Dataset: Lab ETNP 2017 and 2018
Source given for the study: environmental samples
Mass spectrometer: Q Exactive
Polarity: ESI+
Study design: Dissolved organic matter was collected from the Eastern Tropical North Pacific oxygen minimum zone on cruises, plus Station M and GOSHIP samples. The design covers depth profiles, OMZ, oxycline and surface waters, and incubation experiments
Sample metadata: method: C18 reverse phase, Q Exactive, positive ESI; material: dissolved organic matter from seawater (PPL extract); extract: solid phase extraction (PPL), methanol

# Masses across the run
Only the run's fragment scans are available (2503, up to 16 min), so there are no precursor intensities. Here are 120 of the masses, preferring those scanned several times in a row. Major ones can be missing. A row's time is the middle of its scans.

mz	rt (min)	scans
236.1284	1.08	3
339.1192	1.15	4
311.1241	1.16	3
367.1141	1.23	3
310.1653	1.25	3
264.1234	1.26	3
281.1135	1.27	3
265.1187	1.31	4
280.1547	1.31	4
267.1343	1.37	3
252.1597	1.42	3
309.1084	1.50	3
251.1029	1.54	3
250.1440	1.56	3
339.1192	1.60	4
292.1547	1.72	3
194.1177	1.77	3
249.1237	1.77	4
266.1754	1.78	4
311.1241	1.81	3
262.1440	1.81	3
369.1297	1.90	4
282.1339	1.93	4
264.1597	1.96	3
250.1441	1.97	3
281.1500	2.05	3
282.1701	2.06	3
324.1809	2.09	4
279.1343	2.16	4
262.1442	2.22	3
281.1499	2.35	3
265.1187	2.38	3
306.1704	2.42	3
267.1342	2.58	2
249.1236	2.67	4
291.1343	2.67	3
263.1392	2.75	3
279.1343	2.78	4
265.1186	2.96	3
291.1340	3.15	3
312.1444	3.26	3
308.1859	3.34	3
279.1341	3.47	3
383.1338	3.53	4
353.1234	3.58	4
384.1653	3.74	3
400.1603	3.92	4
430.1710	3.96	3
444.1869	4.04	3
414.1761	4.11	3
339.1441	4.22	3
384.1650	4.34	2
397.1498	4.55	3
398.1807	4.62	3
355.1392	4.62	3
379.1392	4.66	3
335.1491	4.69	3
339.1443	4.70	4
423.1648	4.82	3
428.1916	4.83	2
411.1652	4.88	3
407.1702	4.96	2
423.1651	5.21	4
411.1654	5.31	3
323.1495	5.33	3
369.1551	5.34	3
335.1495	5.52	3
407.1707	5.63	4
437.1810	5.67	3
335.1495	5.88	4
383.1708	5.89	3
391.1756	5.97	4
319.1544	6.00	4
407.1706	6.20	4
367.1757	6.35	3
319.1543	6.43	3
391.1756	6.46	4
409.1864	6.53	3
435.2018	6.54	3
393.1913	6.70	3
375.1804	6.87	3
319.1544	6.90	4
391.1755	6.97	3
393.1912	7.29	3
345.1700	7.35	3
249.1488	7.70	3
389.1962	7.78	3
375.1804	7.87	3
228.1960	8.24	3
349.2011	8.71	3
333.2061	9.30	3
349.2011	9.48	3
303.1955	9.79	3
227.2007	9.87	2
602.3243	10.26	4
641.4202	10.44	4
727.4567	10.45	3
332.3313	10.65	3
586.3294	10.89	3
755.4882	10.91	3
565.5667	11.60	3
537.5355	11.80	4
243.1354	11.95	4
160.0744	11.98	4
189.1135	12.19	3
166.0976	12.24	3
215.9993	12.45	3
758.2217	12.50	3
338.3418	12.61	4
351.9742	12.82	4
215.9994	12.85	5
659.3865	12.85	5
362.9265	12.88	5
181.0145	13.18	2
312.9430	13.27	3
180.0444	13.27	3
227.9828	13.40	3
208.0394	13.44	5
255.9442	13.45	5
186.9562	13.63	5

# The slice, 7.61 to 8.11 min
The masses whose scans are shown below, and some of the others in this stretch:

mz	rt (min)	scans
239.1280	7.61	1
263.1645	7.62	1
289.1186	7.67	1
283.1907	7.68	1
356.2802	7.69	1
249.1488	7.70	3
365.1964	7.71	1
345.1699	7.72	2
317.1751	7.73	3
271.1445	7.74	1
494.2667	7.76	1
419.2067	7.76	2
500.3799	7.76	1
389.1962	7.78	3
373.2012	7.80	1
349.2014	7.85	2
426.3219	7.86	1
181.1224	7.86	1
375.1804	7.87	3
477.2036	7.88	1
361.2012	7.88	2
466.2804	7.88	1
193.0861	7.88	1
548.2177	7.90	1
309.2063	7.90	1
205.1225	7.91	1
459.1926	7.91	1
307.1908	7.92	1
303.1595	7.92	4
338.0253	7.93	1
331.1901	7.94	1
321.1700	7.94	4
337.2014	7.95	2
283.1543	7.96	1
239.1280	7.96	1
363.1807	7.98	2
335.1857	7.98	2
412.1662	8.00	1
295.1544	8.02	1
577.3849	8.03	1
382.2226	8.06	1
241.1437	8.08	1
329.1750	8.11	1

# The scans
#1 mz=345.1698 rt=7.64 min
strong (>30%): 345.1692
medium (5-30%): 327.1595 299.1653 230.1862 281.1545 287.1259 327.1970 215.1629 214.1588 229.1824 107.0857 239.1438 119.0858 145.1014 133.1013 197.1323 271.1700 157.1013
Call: Composition C20H25O5+; not identified further. Estimated probability 1.00.

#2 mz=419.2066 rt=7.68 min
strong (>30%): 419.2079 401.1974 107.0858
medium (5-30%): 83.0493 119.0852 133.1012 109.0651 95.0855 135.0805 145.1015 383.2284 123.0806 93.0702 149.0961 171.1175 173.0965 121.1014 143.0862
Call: Composition C23H31O7+; not identified further. Estimated probability 0.99.

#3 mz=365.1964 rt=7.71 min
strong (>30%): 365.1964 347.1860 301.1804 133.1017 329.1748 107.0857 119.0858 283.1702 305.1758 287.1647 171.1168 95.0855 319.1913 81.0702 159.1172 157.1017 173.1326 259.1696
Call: Likely formula C20H28O6 ([M+H]+, ion C20H29O6+). Estimated probability 0.95.

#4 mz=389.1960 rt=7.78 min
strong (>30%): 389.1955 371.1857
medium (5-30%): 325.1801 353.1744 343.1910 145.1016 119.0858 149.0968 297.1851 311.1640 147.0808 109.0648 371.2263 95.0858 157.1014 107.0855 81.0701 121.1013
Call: Composition C22H29O6+; not identified further. Estimated probability 1.00.

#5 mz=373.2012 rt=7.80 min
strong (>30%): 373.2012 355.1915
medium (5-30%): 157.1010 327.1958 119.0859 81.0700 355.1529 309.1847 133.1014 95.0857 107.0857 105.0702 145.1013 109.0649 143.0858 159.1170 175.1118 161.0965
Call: Composition C22H29O5+; not identified further. Estimated probability 1.00.

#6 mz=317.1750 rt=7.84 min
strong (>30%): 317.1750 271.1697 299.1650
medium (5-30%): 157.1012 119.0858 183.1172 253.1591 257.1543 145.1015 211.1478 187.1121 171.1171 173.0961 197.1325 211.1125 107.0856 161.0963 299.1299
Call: Composition C19H25O4+; not identified further. Estimated probability 1.00.

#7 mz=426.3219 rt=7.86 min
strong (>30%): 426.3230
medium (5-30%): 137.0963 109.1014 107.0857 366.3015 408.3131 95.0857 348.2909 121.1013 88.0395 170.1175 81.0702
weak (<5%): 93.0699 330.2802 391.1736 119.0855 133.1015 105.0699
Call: Composition C24H44NO5+; not identified further. Estimated probability 1.00.

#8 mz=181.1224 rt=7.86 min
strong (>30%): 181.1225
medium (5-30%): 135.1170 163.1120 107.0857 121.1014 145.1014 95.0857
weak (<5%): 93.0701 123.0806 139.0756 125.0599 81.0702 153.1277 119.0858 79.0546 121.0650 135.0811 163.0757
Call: Dihydroactinidiolide, C11H16O2, [M+H]+, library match (level 2). SMILES CC1(C)CCCC2(C)OC(=O)C=C12

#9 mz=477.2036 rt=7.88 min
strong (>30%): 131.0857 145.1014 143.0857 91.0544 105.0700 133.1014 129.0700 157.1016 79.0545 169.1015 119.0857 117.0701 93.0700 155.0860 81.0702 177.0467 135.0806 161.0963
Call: Small ions: 143.0857 C11H11+, 131.0857 C10H11+, 129.0700 C10H9+, 105.0700 C8H9+, 91.0544 C7H7+. Candidate ion formulas, none certain: C25H34O7P+ 0.40. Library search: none.

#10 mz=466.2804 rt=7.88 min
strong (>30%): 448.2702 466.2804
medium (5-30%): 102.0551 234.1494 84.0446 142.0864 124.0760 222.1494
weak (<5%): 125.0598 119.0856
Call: Composition C25H40NO7+; not identified further. Estimated probability 1.00.

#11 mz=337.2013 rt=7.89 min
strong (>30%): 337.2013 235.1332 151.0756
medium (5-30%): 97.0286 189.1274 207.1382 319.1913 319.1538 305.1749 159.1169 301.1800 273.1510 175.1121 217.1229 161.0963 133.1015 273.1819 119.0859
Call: Composition C19H29O5+; not identified further. Estimated probability 1.00.

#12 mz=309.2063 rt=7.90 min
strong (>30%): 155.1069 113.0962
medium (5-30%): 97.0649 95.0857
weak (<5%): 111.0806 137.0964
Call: Composition C18H29O4+; not identified further. Estimated probability 1.00.

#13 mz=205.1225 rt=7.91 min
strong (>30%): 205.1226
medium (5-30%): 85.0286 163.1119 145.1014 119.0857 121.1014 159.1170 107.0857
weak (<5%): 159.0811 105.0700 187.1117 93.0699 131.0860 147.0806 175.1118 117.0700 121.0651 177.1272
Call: Composition C13H17O2+; not identified further. Estimated probability 1.00.

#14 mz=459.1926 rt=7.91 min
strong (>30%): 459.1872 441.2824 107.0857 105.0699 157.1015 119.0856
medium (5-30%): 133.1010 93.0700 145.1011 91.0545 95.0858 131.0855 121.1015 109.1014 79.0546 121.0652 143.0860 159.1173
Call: Small ions: 157.1015 C12H13+, 119.0856 C9H11+, 107.0857 C8H11+, 105.0699 C8H9+, 93.0700 C7H9+. Formula: undetermined. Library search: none.

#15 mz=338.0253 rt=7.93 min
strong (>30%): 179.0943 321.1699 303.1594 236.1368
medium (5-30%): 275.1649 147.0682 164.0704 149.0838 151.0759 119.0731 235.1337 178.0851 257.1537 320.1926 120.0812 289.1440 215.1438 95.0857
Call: Small ions: 120.0812 C8H10N+, 95.0857 C7H11+. Formula: undetermined. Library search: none.

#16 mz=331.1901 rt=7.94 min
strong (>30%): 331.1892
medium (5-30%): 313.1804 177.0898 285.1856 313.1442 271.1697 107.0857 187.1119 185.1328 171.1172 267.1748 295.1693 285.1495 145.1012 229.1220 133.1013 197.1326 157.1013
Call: Composition C20H27O4+; not identified further. Estimated probability 0.99.

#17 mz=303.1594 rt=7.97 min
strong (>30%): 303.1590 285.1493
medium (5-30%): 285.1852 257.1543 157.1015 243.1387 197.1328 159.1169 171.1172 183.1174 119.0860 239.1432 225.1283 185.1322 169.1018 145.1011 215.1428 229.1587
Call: Composition C18H23O4+; not identified further. Estimated probability 1.00.

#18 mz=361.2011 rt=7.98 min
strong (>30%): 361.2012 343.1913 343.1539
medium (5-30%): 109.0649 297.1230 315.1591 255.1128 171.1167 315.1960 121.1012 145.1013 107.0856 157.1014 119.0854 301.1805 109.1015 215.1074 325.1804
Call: Composition C21H29O5+; not identified further. Estimated probability 1.00.

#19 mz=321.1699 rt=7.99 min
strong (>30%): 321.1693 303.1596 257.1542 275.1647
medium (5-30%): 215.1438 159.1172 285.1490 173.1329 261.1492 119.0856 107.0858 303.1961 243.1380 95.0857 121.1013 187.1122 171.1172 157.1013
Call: Composition C18H25O5+; not identified further. Estimated probability 1.00.

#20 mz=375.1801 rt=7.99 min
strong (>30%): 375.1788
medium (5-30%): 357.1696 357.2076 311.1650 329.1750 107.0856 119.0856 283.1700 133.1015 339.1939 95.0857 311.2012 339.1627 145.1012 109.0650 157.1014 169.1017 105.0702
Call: Composition C21H27O6+; not identified further. Estimated probability 1.00.

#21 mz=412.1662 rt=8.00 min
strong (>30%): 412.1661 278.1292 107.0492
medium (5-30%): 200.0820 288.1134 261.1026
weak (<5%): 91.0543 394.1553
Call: C25H21N3O3, seen as [M+H]+. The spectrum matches Coelenteramide, O=C(Cc1ccc(O)cc1)Nc1ncc(-c2ccc(O)cc2)nc1Cc1ccccc1 (MSI level 2). Class: Benzenoids / Benzene and substituted derivatives.

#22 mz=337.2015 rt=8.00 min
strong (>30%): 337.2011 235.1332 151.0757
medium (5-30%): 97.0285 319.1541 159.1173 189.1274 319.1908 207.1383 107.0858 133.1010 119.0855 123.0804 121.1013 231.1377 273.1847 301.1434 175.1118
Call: Composition C19H29O5+; not identified further. Estimated probability 1.00.

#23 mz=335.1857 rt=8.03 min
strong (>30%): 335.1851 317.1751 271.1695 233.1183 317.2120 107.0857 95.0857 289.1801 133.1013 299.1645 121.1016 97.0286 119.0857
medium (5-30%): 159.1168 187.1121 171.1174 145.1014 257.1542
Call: Composition C19H27O5+; not identified further. Estimated probability 1.00.

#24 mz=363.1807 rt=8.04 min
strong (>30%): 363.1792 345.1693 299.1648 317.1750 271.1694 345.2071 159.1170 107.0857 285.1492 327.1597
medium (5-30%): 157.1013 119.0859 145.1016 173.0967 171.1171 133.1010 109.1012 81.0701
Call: Likely formula C20H26O6 ([M+H]+, ion C20H27O6+). Estimated probability 0.91.

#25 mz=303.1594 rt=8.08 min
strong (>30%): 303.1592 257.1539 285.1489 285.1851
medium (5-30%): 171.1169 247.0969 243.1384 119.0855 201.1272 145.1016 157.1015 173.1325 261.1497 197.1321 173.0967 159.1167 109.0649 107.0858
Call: Composition C18H23O4+; not identified further. Estimated probability 0.99.

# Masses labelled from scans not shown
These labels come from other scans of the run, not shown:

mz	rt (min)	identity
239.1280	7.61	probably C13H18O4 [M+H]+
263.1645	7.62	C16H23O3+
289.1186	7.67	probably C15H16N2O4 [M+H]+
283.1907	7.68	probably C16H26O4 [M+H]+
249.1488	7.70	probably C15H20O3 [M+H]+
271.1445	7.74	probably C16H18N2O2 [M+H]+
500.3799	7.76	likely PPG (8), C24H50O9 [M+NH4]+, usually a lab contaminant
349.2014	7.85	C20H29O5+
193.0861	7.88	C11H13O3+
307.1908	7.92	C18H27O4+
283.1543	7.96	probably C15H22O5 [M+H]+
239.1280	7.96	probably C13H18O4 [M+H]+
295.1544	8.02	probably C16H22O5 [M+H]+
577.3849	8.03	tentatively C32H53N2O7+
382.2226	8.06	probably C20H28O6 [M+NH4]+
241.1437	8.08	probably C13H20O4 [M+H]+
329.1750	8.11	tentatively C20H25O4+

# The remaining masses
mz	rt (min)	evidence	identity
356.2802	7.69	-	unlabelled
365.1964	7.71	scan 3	probably C20H28O6 [M+H]+
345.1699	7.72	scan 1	C20H25O5+
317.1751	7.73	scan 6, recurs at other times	C19H25O4+ (perhaps background, or a peak's tail)
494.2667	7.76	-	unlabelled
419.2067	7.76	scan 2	C23H31O7+
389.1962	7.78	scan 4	C22H29O6+
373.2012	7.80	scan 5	C22H29O5+
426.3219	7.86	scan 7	C24H44NO5+
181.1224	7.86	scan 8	putatively Dihydroactinidiolide, C11H16O2 [M+H]+
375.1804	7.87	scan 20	C21H27O6+
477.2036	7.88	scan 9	unlabelled
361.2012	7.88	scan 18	C21H29O5+
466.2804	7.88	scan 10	C25H40NO7+
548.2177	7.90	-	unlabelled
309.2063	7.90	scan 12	C18H29O4+
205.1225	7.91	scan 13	C13H17O2+
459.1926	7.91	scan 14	unlabelled
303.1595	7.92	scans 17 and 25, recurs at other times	C18H23O4+ (perhaps background, or a peak's tail)
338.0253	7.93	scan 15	unlabelled
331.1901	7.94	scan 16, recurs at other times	C20H27O4+ (perhaps background, or a peak's tail)
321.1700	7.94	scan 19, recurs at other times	C18H25O5+ (perhaps background, or a peak's tail)
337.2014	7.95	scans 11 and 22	C19H29O5+
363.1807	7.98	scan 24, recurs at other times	probably C20H26O6 [M+H]+ (perhaps background, or a peak's tail)
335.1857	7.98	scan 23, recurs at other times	C19H27O5+ (perhaps background, or a peak's tail)
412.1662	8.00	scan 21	putatively Coelenteramide, C25H21N3O3 [M+H]+